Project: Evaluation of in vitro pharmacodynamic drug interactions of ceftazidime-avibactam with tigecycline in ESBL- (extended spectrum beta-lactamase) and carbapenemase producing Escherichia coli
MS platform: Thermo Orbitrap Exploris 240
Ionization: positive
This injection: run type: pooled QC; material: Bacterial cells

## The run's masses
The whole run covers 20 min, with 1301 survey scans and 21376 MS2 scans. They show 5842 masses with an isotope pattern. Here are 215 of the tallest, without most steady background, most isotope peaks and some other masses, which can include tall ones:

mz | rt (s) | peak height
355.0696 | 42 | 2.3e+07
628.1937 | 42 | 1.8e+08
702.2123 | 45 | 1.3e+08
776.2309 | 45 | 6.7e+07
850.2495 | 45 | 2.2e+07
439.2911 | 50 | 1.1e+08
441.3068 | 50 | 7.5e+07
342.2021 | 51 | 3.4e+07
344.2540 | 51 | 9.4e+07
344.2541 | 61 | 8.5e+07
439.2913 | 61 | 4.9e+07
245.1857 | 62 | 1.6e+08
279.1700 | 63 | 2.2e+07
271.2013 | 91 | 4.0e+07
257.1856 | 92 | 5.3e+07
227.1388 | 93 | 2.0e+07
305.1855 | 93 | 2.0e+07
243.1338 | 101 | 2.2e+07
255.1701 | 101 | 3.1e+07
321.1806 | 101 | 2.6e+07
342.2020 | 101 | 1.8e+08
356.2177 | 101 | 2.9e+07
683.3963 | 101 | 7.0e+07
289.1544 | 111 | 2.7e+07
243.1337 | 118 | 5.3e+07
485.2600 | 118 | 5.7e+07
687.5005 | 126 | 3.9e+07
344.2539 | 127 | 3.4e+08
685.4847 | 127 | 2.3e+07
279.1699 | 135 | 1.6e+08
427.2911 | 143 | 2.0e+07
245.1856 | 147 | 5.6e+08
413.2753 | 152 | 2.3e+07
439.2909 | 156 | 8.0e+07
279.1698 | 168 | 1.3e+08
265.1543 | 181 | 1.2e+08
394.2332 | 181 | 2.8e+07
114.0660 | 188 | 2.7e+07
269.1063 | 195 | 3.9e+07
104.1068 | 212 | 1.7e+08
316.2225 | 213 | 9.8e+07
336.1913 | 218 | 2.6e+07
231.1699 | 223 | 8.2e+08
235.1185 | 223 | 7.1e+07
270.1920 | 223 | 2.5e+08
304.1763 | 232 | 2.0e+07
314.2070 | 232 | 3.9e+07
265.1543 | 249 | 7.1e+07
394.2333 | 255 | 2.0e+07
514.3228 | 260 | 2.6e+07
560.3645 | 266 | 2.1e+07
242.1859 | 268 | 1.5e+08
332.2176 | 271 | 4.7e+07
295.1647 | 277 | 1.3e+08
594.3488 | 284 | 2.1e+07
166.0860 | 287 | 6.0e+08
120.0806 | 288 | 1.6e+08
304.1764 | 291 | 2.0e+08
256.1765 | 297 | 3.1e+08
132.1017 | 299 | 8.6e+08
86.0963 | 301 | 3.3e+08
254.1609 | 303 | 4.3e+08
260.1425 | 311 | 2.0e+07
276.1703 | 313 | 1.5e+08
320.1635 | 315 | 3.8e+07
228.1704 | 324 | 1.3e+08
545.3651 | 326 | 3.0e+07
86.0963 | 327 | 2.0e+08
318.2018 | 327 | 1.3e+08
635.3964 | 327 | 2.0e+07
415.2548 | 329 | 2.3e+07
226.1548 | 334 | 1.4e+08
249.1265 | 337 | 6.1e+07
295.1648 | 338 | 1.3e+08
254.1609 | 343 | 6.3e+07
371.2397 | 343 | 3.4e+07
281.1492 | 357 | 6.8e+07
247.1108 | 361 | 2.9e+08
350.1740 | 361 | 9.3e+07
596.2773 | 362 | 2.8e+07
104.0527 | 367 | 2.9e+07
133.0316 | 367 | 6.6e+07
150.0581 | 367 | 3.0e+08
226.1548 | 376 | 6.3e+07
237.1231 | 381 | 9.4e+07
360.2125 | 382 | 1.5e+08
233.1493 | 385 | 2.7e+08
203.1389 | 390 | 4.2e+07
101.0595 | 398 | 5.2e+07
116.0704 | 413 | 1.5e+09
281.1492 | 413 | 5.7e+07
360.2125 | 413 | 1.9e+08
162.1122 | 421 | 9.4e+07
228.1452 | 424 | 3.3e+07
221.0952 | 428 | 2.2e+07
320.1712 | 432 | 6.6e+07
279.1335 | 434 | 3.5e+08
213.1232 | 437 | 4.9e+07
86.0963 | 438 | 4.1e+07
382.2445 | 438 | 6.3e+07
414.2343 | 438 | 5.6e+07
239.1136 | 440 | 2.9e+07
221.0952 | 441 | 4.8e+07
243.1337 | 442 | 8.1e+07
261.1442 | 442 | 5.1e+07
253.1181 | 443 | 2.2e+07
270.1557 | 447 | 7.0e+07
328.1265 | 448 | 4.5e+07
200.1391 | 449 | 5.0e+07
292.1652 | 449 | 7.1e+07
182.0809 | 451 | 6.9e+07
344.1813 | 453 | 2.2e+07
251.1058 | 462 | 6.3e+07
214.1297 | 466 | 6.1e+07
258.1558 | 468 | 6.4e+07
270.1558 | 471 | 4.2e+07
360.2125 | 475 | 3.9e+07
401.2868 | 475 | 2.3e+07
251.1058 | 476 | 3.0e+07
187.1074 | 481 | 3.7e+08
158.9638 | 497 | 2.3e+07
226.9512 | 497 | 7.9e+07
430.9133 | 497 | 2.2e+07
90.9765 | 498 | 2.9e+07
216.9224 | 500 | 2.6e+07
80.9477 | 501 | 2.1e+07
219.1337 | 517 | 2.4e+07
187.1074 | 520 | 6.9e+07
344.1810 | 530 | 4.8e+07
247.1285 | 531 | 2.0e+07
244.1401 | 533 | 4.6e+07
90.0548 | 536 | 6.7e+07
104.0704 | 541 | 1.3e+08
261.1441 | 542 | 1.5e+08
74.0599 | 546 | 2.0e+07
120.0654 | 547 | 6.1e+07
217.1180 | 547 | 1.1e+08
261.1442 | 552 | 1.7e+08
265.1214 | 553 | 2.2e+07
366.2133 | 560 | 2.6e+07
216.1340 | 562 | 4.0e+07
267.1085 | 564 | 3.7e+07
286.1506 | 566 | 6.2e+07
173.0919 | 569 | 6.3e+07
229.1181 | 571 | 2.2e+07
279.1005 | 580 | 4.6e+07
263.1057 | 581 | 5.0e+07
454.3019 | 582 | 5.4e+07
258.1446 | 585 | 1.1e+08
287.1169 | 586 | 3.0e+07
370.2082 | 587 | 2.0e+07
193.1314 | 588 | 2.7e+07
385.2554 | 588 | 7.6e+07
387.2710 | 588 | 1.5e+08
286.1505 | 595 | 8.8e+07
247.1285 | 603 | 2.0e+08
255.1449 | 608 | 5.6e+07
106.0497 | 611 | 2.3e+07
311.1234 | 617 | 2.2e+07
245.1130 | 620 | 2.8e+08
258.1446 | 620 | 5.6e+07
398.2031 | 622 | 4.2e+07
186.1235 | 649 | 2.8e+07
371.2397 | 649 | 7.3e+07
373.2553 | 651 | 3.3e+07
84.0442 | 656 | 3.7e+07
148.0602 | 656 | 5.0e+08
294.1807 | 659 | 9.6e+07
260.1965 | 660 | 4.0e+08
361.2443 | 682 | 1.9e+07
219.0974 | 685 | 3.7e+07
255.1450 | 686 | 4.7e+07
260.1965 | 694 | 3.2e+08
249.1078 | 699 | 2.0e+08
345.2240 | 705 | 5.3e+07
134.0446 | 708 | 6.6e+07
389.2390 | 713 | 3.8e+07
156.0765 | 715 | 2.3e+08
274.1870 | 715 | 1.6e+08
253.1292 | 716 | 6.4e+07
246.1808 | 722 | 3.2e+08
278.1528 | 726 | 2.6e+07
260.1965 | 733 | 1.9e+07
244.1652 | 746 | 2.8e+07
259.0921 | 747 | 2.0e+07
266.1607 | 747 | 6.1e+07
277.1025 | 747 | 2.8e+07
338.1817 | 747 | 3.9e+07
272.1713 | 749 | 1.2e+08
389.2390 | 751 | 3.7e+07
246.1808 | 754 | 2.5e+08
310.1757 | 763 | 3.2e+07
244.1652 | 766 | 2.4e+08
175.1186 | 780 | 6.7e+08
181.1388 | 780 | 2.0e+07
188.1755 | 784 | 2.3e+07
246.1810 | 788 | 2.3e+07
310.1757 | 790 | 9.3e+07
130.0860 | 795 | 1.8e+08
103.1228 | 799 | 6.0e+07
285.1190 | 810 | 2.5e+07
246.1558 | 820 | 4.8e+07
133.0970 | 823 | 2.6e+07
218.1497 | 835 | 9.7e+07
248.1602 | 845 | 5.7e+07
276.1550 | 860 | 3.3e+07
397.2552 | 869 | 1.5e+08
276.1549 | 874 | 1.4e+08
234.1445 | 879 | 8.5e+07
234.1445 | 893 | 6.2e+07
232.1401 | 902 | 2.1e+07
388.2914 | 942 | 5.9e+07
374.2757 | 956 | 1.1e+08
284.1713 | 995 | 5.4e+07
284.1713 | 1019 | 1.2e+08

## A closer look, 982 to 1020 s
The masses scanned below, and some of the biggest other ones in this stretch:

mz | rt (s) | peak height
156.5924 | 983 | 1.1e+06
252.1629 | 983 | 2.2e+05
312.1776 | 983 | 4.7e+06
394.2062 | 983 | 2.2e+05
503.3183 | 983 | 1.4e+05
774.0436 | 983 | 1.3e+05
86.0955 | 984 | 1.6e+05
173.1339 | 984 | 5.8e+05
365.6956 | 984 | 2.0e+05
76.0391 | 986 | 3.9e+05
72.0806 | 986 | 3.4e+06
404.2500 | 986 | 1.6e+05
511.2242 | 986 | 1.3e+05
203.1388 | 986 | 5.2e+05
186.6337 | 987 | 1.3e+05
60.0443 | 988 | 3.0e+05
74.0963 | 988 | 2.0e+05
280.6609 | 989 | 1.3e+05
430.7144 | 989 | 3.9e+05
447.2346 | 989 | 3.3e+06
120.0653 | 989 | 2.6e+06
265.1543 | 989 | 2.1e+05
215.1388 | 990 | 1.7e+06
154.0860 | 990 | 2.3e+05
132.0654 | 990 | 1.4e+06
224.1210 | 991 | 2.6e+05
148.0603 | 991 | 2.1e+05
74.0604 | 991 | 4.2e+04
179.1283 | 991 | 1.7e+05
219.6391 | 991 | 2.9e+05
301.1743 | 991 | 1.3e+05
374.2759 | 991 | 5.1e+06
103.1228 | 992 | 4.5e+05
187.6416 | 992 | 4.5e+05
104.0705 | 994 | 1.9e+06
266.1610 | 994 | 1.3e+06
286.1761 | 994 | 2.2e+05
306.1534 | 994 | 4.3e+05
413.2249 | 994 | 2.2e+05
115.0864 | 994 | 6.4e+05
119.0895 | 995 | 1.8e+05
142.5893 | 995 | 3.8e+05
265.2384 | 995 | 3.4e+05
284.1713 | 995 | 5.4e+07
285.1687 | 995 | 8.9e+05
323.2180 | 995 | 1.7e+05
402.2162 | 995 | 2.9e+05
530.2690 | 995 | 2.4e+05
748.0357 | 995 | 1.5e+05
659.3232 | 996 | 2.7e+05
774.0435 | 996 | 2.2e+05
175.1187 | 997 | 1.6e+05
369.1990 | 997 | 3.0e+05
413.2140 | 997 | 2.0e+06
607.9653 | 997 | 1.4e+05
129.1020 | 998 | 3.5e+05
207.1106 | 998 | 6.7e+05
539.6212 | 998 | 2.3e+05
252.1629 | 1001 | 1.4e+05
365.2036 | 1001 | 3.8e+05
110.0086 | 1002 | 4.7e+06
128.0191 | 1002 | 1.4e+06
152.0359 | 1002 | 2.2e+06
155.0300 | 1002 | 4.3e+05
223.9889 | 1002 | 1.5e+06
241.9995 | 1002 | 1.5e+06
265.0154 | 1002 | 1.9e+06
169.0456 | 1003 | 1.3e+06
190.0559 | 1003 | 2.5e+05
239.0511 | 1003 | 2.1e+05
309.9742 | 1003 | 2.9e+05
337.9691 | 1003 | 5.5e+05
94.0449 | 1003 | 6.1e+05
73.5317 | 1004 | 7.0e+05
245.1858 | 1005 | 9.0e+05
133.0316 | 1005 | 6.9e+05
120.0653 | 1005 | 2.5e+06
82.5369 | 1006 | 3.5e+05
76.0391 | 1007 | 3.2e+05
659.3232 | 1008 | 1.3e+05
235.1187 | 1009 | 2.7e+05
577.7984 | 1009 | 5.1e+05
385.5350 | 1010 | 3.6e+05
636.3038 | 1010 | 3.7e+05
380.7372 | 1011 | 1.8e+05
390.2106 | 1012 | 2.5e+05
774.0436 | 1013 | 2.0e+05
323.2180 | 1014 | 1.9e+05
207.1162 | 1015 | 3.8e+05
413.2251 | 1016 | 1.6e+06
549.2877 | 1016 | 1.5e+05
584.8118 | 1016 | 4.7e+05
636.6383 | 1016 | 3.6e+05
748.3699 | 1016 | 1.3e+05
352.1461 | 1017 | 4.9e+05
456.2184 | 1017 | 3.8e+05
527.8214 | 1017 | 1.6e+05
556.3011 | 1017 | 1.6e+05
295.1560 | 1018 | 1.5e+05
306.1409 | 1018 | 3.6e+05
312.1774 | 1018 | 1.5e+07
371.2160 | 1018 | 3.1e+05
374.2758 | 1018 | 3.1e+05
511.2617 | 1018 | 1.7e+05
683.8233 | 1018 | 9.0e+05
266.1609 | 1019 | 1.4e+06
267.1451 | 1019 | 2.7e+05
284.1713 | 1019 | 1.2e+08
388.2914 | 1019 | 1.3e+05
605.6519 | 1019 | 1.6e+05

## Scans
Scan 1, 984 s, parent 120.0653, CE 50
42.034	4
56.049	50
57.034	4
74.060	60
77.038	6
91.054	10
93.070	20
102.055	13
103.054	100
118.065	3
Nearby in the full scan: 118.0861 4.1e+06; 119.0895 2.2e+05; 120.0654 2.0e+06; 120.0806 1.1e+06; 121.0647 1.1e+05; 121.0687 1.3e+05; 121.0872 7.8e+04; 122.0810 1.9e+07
Composition C4H10NO3+; not identified further. Estimated probability 1.00. Class: Carboxylic acids and derivatives.
Fragment ions:
  102.055 = C4H8NO2+ (H2O lost)
  74.060 = C3H8NO+ (CH2O2 lost)
  57.034 = C3H5O+ (CH5NO2 lost)
  56.049 = C3H6N+ (CH2O2 + H2O lost)
  42.034 = C2H4N+ (C2H6O3 lost)

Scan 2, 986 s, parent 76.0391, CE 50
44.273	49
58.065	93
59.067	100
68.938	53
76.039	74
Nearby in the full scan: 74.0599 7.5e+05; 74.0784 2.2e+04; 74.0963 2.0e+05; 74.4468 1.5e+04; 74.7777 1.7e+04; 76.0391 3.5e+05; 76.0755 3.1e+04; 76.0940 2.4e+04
Ion formula probably C2H6NO2+. Some main peaks are unassigned, so the spectrum may be mixed.

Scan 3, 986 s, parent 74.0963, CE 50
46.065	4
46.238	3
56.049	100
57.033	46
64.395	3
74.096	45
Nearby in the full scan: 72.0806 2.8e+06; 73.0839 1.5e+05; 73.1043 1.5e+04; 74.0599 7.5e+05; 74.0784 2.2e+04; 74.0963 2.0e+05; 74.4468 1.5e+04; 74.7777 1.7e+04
Ion formula probably C4H12N+. The spectrum may be mixed.

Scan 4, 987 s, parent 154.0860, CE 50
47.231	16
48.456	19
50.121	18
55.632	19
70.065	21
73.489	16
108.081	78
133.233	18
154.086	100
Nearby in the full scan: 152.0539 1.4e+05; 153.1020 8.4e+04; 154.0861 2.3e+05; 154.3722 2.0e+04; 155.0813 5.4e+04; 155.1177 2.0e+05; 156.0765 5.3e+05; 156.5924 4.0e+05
Composition C8H12NO2+; not identified further. A better scan would help confirm this.

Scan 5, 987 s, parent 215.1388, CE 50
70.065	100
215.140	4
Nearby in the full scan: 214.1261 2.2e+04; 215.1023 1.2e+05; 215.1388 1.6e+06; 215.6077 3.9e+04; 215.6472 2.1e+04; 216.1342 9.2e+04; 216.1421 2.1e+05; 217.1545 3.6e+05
Likely H-Pro-Val-OH, CC(C)C(NC(=O)C1CCCN1)C(=O)O or a close isomer (C10H18N2O3, [M+H]+). Estimated probability 0.78.
Fragment ions:
  215.140 = C10H19N2O3+ precursor
  70.065 = C4H8N+

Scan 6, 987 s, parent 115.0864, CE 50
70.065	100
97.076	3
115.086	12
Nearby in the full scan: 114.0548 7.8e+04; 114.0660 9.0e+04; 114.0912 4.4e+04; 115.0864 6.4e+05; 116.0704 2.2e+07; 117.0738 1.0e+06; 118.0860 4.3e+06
Composition C5H11N2O+; not identified further. Estimated probability 1.00.
Fragment ions:
  115.086 = C5H11N2O+ precursor
  70.065 = C4H8N+ (CH3NO lost)

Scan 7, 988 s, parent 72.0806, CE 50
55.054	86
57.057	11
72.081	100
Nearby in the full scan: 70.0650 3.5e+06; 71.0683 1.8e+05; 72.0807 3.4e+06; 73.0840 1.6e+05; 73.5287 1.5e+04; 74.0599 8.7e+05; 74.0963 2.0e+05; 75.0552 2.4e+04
Composition C4H10N+; not identified further. May be an in-source fragment. Estimated probability 1.00.
Fragment ions:
  72.081 = C4H10N+ precursor
  55.054 = C4H7+ (NH3 lost)

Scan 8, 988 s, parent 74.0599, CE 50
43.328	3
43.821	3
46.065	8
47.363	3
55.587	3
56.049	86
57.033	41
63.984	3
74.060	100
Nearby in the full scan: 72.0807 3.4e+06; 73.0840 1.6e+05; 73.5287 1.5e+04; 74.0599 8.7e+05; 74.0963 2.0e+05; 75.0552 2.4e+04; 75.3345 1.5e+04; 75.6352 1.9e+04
Likely formula C3H7NO ([M+H]+, ion C3H8NO+). Estimated probability 0.89.
Structure candidates for C3H7NO [M+H]+, most likely first:
  Aminoacetone, CC(=O)CN, p=0.39
  Propanamide, CCC(N)=O, p=0.09
  2-aminoprop-2-en-1-ol, C=C(N)CO, p=0.03
  none of these, p=0.49
Fragment ions:
  74.060 = C3H8NO+ precursor
  57.033 = C3H5O+ (NH3 lost)
  56.049 = C3H6N+ (H2O lost)
  46.065 = C2H8N+ (CO lost)

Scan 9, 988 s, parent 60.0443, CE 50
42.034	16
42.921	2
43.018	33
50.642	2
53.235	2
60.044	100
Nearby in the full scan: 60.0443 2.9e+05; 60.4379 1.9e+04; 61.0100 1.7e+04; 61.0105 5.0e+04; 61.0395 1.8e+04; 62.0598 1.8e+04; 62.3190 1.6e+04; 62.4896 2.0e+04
Composition C2H6NO+; not identified further. Estimated probability 0.99.
Structure candidates for C2H5NO [M+H]+, most likely first:
  N-Methylformamide, CNC=O, p=0.14
  none of these, p=0.86
Fragment ions:
  60.044 = C2H6NO+ precursor
  43.018 = C2H3O+ (NH3 lost)
  42.034 = C2H4N+ (H2O lost)

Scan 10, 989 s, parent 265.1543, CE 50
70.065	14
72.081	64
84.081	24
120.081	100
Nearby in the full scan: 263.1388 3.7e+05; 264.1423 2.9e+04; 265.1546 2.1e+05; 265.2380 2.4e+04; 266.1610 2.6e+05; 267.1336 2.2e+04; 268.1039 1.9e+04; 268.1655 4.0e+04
Likely Valylphenylalanine, CC(C)C(N)C(=O)NC(Cc1ccccc1)C(=O)O or a close isomer (C14H20N2O3, [M+H]+). Estimated probability 0.82. Class: Carboxylic acids and derivatives.
Structure candidates for C14H20N2O3 [M+H]+, most likely first:
  Valylphenylalanine, CC(C)C(N)C(=O)NC(Cc1ccccc1)C(=O)O, p=0.42
  none of these, p=0.58
Fragment ions:
  120.081 = C8H10N+
  84.081 = C5H10N+
  72.081 = C4H10N+
  70.065 = C4H8N+

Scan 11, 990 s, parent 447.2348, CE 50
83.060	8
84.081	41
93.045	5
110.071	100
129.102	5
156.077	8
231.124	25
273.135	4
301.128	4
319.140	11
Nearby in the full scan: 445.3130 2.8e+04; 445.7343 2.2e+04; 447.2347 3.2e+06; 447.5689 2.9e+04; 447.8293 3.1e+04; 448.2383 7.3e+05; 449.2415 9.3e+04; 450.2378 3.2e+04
Likely NCCCCC(N)C(=O)NC(Cc1cnc[nH]1)C(=O)NC(Cc1ccc(O)cc1)C(=O)O or a close isomer (C21H30N6O5, [M+H]+). Estimated probability 0.73. Class: Polypeptides.
Fragment ions:
  319.140 = C15H19N4O4+
  301.128 = C15H17N4O3+
  273.135 = C14H17N4O2+
  231.124 = C12H15N4O+
  156.077 = C6H10N3O2+
  129.102 = C6H13N2O+
  110.071 = C5H8N3+
  93.045 = C5H5N2+
  84.081 = C5H10N+
  83.060 = C4H7N2+

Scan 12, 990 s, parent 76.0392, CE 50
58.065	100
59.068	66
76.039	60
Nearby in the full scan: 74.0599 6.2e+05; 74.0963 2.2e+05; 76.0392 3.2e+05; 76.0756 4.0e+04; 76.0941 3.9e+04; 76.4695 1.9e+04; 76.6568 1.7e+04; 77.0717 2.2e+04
Ion formula probably C2H6NO2+. Some main peaks are unassigned, so the spectrum may be mixed.

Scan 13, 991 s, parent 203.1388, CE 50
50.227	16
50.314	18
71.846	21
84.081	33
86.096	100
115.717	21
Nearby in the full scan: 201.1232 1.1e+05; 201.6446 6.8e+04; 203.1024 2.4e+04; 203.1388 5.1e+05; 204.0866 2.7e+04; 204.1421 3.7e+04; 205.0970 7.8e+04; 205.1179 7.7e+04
Composition C9H19N2O3+; not identified further. A better scan would help confirm this. Estimated probability 0.97.
Structure candidates for C9H18N2O3 [M+H]+, most likely first:
  Leu-ala, CC(C)CC(N)C(=O)NC(C)C(=O)O, p=0.14
  Ala-Ile, CCC(C)C(NC(=O)C(C)N)C(=O)O, p=0.03
  none of these, p=0.83
Fragment ions:
  86.096 = C5H12N+
  84.081 = C5H10N+

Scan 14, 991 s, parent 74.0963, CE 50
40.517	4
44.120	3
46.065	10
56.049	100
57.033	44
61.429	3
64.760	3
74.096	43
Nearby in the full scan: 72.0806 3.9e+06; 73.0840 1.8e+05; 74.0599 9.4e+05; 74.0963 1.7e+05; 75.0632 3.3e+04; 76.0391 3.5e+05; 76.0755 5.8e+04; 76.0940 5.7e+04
Ion formula probably C4H12N+. The spectrum may be mixed.

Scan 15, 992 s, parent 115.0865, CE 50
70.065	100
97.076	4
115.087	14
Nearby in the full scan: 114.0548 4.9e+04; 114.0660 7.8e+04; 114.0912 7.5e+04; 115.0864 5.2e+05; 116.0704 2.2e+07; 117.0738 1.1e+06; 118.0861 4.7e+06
Composition C5H11N2O+; not identified further. Estimated probability 1.00. Class: Carboxylic acids and derivatives.
Structure candidates, most likely first:
  3-aminopiperidin-2-one, NC1CCCNC1=O as [M+H]+, p=0.27
  Ornithine, NCCCC(N)C(=O)O as [M+H-H2O]+, p=0.27
  prolinamide, NC(=O)C1CCCN1 as [M+H]+, p=0.07
  none of these, p=0.39
Fragment ions:
  115.087 = C5H11N2O+ precursor
  70.065 = C4H8N+ (CH3NO lost)

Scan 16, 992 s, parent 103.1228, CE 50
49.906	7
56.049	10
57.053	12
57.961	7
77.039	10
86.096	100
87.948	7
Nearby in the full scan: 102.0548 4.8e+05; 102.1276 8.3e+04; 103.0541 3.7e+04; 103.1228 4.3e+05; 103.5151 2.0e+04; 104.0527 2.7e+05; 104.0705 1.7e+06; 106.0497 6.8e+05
[M+H]+ of C5H14N2, probably Cadaverine, NCCCCCN. Estimated probability 0.83. Class: Organonitrogen compounds.
Structure candidates for C5H14N2 [M+H]+, most likely first:
  Cadaverine, NCCCCCN, p=0.83
  none of these, p=0.17
Fragment ions:
  86.096 = C5H12N+ (NH3 lost)
  56.049 = C3H6N+

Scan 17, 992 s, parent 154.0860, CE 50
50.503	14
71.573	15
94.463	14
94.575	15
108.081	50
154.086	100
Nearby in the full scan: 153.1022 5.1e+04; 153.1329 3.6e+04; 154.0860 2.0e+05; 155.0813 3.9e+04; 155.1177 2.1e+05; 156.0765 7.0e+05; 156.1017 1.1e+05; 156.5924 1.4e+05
Composition C8H12NO2+; not identified further. A better scan would help confirm this.

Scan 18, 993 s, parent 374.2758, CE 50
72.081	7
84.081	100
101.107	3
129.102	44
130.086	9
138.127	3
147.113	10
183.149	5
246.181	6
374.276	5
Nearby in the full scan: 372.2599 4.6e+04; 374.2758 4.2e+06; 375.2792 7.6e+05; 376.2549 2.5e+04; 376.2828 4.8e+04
Tentatively lysylvalyllysine, CC(C)C(NC(=O)C(N)CCCCN)C(=O)NC(CCCCN)C(=O)O or a related isomer (C17H35N5O4, [M+H]+). Estimated probability 0.52. Class: Polypeptides.
Fragment ions:
  374.276 = C17H36N5O4+ precursor
  246.181 = C11H24N3O3+
  183.149 = C10H19N2O+
  147.113 = C6H15N2O2+
  130.086 = C6H12NO2+
  129.102 = C6H13N2O+
  84.081 = C5H10N+
  72.081 = C4H10N+

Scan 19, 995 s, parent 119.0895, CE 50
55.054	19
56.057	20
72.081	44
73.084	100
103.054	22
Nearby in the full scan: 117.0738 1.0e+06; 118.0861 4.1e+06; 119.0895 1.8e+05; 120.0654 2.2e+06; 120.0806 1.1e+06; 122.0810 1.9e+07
Mass differences fit CH2O2 to 73.084. Formula: undetermined. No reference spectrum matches.

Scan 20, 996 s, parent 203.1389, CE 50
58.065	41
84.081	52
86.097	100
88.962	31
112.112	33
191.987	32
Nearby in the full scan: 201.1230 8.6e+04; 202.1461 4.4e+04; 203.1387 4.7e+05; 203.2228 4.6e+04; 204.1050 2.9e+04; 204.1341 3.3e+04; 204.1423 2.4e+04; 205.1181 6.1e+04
Ion formula probably C9H19N2O3+. Estimated probability 0.88.
Fragment ions:
  112.112 = C7H14N+ (C2H5NO3 lost)
  86.097 = C5H12N+
  84.081 = C5H10N+
  58.065 = C3H8N+

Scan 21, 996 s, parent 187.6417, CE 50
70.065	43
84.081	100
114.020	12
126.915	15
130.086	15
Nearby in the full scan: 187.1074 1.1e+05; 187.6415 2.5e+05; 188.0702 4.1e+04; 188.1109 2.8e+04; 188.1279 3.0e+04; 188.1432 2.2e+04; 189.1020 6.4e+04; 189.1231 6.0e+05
Formula: undetermined. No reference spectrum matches.

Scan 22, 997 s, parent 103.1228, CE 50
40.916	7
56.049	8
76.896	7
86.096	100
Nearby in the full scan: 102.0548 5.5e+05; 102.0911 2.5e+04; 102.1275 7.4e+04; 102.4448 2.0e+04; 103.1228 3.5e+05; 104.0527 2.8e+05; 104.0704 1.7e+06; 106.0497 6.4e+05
Likely formula C5H14N2 ([M+H]+, ion C5H15N2+). Estimated probability 0.86. Class: Organonitrogen compounds.
Structure candidates for C5H14N2 [M+H]+, most likely first:
  Cadaverine, NCCCCCN, p=0.34
  Dimethylaminopropylamine, CN(C)CCCN, p=0.05
  N-Isopropylethylenediamine, CC(C)NCCN, p=0.04
  none of these, p=0.57
Fragment ions:
  86.096 = C5H12N+ (NH3 lost)
  56.049 = C3H6N+

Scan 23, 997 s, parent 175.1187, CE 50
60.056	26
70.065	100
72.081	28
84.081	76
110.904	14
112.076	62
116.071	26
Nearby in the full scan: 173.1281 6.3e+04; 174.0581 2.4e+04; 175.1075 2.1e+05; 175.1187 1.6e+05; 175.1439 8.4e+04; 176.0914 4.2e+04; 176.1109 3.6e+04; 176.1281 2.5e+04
[M+H]+ of C6H14N4O2, probably Arginine, NC(N)=NCCCC(N)C(=O)O. Estimated probability 0.75. Class: Carboxylic acids and derivatives. The spectrum may be mixed.
Structure candidates for C6H14N4O2 [M+H]+, most likely first:
  Arginine, NC(N)=NCCCC(N)C(=O)O, p=0.75
  none of these, p=0.25
Fragment ions:
  116.071 = C5H10NO2+ (CH5N3 lost)
  84.081 = C5H10N+ (CH5N3O2 lost)
  72.081 = C4H10N+
  70.065 = C4H8N+

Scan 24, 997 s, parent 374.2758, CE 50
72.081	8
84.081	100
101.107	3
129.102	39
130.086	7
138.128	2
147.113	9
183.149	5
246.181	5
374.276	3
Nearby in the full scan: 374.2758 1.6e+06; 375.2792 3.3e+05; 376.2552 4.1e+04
Tentatively lysylvalyllysine, CC(C)C(NC(=O)C(N)CCCCN)C(=O)NC(CCCCN)C(=O)O or a related isomer (C17H35N5O4, [M+H]+). Estimated probability 0.52. Class: Polypeptides.
Fragment ions:
  374.276 = C17H36N5O4+ precursor
  246.181 = C11H24N3O3+
  183.149 = C10H19N2O+
  147.113 = C6H15N2O2+
  130.086 = C6H12NO2+
  129.102 = C6H13N2O+
  84.081 = C5H10N+
  72.081 = C4H10N+

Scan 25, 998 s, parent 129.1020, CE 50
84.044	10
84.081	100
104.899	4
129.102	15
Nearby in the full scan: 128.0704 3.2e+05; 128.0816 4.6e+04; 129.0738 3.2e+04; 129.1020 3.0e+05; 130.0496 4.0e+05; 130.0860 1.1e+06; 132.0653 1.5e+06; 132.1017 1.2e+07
Likely formula C6H12N2O ([M+H]+, ion C6H13N2O+). Estimated probability 0.85. Class: Carboxylic acids and derivatives.
Fragment ions:
  129.102 = C6H13N2O+ precursor
  84.081 = C5H10N+ (CH3NO lost)
  84.044 = C4H6NO+ (C2H7N lost)

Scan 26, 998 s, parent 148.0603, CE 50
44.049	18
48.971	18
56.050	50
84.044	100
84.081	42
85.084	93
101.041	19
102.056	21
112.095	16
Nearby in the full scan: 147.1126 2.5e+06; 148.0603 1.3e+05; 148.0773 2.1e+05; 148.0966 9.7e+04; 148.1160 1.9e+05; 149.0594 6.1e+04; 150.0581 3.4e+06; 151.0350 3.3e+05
[M+H]+ of C5H9NO4, probably glutamic acid, NC(CCC(=O)O)C(=O)O. The spectrum may be mixed.

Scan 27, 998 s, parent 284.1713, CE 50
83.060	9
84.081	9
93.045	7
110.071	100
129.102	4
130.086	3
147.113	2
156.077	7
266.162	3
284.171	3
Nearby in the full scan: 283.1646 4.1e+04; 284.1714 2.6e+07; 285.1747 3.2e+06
Tentatively Histidinyl-Lysine, NCCCCC(NC(=O)C(N)Cc1c[nH]cn1)C(=O)O or a related isomer (C12H21N5O3, [M+H]+). Estimated probability 0.51.
Structure candidates for C12H21N5O3 [M+H]+, most likely first:
  Histidinyl-Lysine, NCCCCC(NC(=O)C(N)Cc1c[nH]cn1)C(=O)O, p=0.33
  lysylhistidine, NCCCCC(N)C(=O)NC(Cc1cnc[nH]1)C(=O)O, p=0.14
  none of these, p=0.53
Fragment ions:
  284.171 = C12H22N5O3+ precursor
  156.077 = C6H10N3O2+
  129.102 = C6H13N2O+
  110.071 = C5H8N3+
  93.045 = C5H5N2+
  84.081 = C5H10N+
  83.060 = C4H7N2+

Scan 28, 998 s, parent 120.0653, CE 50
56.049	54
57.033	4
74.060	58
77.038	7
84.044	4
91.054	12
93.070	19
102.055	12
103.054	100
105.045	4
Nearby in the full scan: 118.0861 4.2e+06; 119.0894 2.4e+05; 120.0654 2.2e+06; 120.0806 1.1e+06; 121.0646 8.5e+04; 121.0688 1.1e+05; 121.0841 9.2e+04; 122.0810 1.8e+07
Composition C4H10NO3+; not identified further.

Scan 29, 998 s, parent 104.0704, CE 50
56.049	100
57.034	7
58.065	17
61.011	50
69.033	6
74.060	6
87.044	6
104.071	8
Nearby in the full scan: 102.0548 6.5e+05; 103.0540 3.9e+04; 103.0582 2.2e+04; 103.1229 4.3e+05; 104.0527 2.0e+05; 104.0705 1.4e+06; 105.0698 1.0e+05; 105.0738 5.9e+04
Likely formula C4H9NO2 ([M+H]+, ion C4H10NO2+). Estimated probability 0.86.
Structure candidates for C4H9NO2 [M+H]+, most likely first:
  (3-aminooxetan-3-yl)methanol, NC1(CO)COC1, p=0.11
  none of these, p=0.89
Fragment ions:
  104.071 = C4H10NO2+ precursor
  87.044 = C4H7O2+ (NH3 lost)
  74.060 = C3H8NO+ (CH2O lost)
  69.033 = C4H5O+ (H2O + NH3 lost)
  58.065 = C3H8N+ (CH2O2 lost)
  57.034 = C3H5O+ (CH5NO lost)
  56.049 = C3H6N+ (CH4O2 lost)

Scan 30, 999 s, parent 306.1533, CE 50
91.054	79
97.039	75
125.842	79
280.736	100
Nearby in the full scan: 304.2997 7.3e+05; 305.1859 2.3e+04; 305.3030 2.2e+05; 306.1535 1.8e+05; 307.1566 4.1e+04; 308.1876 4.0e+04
Elutes with scan 27, and together they fit one molecule, C12H21N5O3, as [M+H]+ there and [M+Na]+ here. The ion is then C12H21N5NaO3+.

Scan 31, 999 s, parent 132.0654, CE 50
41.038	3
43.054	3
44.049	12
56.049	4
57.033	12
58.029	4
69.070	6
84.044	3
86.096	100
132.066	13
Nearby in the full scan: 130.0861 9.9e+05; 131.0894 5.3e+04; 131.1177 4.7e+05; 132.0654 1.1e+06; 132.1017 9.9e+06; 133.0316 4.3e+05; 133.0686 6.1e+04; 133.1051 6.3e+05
Composition C5H10NO3+; not identified further. Some main peaks are unassigned, so the spectrum may be mixed. The spectrum may be mixed.

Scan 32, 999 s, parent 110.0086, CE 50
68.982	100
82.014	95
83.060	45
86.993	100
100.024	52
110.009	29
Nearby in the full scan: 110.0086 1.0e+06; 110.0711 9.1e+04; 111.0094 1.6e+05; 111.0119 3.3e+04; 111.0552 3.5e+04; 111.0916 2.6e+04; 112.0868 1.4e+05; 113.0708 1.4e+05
Reads as magnesium adduct ion (MgC3H4NO2+). Estimated probability 0.62.

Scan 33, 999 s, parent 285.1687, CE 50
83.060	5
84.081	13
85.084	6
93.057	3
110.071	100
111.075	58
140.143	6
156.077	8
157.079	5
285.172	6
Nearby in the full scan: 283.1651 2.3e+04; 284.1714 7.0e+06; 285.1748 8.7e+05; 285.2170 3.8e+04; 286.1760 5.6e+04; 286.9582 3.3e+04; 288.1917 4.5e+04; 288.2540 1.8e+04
Low-mass fragments fit 156.077 C6H10N3O2+, 140.143 C9H18N+, 110.071 C5H8N3+, 84.081 C5H10N+, 83.060 C4H7N2+. Formula: undetermined. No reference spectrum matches. The spectrum may be mixed.

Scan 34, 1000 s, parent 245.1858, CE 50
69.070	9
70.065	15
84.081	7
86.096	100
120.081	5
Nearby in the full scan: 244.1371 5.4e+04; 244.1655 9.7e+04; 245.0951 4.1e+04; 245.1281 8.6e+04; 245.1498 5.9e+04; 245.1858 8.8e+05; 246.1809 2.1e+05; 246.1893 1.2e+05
Tentatively H-Leu-Ile-OH, CCC(C)C(NC(=O)C(N)CC(C)C)C(=O)O or a related isomer (C12H24N2O3, [M+H]+). Estimated probability 0.57. Class: Carboxylic acids and derivatives.
Fragment ions:
  120.081 = C8H10N+
  86.096 = C5H12N+
  84.081 = C5H10N+
  70.065 = C4H8N+
  69.070 = C5H9+

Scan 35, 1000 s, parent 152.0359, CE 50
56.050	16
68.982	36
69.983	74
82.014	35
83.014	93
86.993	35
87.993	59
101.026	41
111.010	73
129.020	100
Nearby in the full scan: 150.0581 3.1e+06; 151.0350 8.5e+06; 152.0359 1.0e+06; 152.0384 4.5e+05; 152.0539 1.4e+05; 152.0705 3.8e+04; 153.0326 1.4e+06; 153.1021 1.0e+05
Low-mass fragments fit 56.050 C3H6N+. Formula: undetermined. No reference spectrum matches.

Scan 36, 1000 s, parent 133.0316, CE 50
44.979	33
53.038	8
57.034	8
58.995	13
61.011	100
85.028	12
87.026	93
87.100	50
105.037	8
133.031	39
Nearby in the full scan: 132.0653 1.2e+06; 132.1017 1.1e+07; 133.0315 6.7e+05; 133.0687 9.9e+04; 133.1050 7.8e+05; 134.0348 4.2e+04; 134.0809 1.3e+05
Likely formula C5H8O2S ([M+H]+, ion C5H9O2S+). Estimated probability 0.73. The spectrum may be mixed.
Structure candidates for C5H8O2S [M+H]+, most likely first:
  3-methylsulfanyloxolan-2-one, CSC1CCOC1=O, p=0.19
  none of these, p=0.81
Fragment ions:
  133.031 = C5H9O2S+ precursor
  105.037 = C4H9OS+ (CO lost)
  87.026 = C4H7S+ (CH2O2 lost)
  85.028 = C4H5O2+ (CH4S lost)
  61.011 = C2H5S+ (C3H4O2 lost)
  58.995 = C2H3S+ (C3H6O2 lost)
  57.034 = C3H5O+ (C2H4OS lost)
  53.038 = C4H5+ (CH4O2S lost)
  44.979 = CHS+ (C4H8O2 lost)

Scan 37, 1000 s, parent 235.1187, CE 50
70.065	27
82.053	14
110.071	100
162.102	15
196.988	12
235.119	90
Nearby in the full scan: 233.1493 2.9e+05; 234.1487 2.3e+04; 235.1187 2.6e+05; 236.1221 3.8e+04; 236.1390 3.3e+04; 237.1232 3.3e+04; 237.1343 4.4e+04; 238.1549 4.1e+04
[M+H]+ of C11H14N4O2, probably Cyclo(his-pro), O=C1C(Cc2cnc[nH]2)N=C(O)C2CCCN12. Estimated probability 0.85. Class: Carboxylic acids and derivatives.
Structure candidates for C11H14N4O2 [M+H]+, most likely first:
  Cyclo(his-pro), O=C1C(Cc2cnc[nH]2)N=C(O)C2CCCN12, p=0.85
  none of these, p=0.15
Fragment ions:
  235.119 = C11H15N4O2+ precursor
  162.102 = C9H12N3+ (C2H3NO2 lost)
  110.071 = C5H8N3+ histidine immonium
  70.065 = C4H8N+ pyrrolinium (proline/pyrrolidine immonium)

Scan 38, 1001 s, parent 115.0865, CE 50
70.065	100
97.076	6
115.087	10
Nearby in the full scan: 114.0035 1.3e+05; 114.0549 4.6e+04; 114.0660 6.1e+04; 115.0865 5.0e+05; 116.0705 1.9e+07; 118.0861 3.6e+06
Composition C5H11N2O+; not identified further. Estimated probability 1.00. Class: Carboxylic acids and derivatives.
Fragment ions:
  115.087 = C5H11N2O+ precursor
  97.076 = C5H9N2+ (H2O lost)
  70.065 = C4H8N+ (CH3NO lost)

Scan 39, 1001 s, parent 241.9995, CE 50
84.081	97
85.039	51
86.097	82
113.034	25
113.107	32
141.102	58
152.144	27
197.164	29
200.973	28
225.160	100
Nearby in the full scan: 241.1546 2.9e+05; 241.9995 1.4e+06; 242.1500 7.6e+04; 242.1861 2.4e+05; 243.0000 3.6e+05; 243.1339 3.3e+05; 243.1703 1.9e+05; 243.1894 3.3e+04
Formula: undetermined. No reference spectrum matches.

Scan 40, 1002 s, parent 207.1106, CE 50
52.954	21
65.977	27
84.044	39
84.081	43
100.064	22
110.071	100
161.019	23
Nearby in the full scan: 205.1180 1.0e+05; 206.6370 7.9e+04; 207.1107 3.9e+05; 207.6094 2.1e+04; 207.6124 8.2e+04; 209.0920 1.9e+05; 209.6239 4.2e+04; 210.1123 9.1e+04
Low-mass fragments fit 84.081 C5H10N+, 84.044 C4H6NO+. Formula: undetermined. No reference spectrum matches.

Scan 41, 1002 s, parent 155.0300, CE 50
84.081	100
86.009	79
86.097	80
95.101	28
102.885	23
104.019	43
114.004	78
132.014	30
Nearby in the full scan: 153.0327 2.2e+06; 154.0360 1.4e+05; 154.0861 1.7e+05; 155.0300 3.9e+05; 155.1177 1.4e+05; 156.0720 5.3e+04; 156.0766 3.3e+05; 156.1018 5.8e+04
Formula: undetermined. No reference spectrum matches.

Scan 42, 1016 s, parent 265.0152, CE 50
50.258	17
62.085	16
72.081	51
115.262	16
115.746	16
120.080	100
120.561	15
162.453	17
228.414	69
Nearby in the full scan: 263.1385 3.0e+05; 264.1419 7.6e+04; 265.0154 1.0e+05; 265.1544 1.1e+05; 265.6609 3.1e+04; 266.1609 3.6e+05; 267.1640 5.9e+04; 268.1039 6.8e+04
Likely inorganic or metal-containing ion. A better scan would help confirm this. Estimated probability 0.78. The spectrum may be mixed.

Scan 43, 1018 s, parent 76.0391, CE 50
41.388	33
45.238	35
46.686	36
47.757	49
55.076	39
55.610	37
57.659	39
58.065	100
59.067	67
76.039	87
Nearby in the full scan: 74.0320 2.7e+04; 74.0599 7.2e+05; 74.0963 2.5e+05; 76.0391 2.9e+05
Ion formula probably C2H6NO2+. A better scan would help confirm this. Some main peaks are unassigned, so the spectrum may be mixed.

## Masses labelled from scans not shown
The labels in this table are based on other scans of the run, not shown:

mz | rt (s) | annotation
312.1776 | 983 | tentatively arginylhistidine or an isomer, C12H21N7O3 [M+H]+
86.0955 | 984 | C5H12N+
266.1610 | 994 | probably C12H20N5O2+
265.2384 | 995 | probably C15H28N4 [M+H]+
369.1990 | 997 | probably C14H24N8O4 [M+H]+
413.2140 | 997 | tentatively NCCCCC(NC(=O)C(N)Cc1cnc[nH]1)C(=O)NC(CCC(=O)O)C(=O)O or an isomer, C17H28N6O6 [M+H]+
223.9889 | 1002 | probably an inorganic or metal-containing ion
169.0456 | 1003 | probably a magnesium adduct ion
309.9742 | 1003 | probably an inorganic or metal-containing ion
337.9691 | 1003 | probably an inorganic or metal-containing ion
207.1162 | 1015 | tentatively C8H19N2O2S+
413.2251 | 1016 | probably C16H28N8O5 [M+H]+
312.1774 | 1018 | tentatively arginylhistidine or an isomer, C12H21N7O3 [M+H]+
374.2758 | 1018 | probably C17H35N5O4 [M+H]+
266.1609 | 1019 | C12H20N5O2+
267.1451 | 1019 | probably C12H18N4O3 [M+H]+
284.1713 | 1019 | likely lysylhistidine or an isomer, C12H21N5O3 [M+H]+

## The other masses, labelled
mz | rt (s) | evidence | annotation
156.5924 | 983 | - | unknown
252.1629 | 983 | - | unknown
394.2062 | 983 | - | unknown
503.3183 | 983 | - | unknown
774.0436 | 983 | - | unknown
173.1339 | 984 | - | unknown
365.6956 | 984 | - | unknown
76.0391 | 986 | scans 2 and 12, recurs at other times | tentatively C2H6NO2+ (the spectrum may be mixed) (perhaps background, or a peak's tail)
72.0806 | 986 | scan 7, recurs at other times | C4H10N+ (perhaps background, or a peak's tail)
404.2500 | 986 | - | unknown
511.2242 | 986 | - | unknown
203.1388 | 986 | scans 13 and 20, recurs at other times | probably C9H19N2O3+ (perhaps background, or a peak's tail)
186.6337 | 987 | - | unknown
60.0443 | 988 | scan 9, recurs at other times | C2H6NO+ (perhaps background, or a peak's tail)
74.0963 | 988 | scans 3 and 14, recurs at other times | tentatively C4H12N+ (the spectrum may be mixed) (perhaps background, or a peak's tail)
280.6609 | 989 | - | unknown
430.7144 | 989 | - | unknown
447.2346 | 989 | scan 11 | likely NCCCCC(N)C(=O)NC(Cc1cnc[nH]1)C(=O)NC(Cc1ccc(O)cc1)C(=O)O or an isomer, C21H30N6O5 [M+H]+
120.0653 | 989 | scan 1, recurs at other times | C4H10NO3+ (perhaps background, or a peak's tail)
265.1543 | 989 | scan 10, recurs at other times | likely Valylphenylalanine or an isomer, C14H20N2O3 [M+H]+ (perhaps background, or a peak's tail)
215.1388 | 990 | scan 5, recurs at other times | likely H-Pro-Val-OH or an isomer, C10H18N2O3 [M+H]+ (perhaps background, or a peak's tail)
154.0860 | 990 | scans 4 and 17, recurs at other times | probably C8H12NO2+ (perhaps background, or a peak's tail)
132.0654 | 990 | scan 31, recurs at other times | probably C5H10NO3+ (the spectrum may be mixed) (perhaps background, or a peak's tail)
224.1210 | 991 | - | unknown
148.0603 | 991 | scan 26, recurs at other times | likely glutamic acid, C5H9NO4 [M+H]+ (the spectrum may be mixed) (perhaps background, or a peak's tail)
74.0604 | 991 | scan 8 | probably C3H7NO [M+H]+
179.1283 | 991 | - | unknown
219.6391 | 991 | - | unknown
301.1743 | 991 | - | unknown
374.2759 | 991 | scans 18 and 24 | tentatively lysylvalyllysine or an isomer, C17H35N5O4 [M+H]+
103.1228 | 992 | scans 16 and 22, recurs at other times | likely Cadaverine, C5H14N2 [M+H]+ (perhaps background, or a peak's tail)
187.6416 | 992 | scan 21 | unknown
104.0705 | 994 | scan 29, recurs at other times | probably C4H9NO2 [M+H]+ (perhaps background, or a peak's tail)
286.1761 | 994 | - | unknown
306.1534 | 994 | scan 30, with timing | probably [M+Na]+ of the molecule that gives 284.1713 (tentatively Histidinyl-Lysine or an isomer)
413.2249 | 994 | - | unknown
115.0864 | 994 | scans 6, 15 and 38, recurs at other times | C5H11N2O+ (perhaps background, or a peak's tail)
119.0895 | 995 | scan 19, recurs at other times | unknown (perhaps background, or a peak's tail)
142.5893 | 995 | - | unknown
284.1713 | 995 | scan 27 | tentatively Histidinyl-Lysine or an isomer, C12H21N5O3 [M+H]+
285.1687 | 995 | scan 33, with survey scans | probably an isotope peak of 284.1713
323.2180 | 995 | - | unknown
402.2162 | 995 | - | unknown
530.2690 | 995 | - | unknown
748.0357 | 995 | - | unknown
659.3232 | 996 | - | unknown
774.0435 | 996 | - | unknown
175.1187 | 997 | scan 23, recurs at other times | likely Arginine, C6H14N4O2 [M+H]+ (the spectrum may be mixed) (perhaps background, or a peak's tail)
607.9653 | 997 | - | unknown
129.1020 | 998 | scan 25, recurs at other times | probably C6H12N2O [M+H]+ (perhaps background, or a peak's tail)
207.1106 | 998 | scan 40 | unknown
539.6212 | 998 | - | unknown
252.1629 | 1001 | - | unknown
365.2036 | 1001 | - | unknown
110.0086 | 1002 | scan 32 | probably a magnesium adduct ion
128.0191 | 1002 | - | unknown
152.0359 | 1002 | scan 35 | unknown
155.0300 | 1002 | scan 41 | unknown
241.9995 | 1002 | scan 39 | unknown
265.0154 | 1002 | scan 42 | probably an inorganic or metal-containing ion
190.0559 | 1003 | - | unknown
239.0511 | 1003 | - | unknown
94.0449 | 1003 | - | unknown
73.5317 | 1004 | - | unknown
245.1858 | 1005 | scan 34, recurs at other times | tentatively H-Leu-Ile-OH or an isomer, C12H24N2O3 [M+H]+ (perhaps background, or a peak's tail)
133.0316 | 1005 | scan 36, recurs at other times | probably C5H8O2S [M+H]+ (the spectrum may be mixed) (perhaps background, or a peak's tail)
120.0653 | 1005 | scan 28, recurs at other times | probably C4H10NO3+ (perhaps background, or a peak's tail)
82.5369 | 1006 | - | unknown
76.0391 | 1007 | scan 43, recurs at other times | tentatively C2H6NO2+ (the spectrum may be mixed) (perhaps background, or a peak's tail)
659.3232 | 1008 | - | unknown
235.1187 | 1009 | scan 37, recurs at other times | likely Cyclo(his-pro), C11H14N4O2 [M+H]+ (perhaps background, or a peak's tail)
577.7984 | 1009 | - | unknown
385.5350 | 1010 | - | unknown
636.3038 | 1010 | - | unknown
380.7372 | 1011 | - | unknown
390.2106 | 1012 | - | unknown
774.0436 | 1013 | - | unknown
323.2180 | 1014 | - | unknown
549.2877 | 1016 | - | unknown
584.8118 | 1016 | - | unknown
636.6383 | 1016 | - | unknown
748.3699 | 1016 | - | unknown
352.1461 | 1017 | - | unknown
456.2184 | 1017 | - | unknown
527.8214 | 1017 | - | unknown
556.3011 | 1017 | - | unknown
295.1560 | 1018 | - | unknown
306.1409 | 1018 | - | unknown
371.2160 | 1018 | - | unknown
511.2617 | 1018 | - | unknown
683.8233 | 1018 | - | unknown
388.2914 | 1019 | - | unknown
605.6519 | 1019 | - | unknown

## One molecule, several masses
- At 995 s, 2 masses probably come from one molecule, tentatively Histidinyl-Lysine or an isomer (C12H21N5O3): 284.1713 [M+H]+ and 306.1534 [M+Na]+.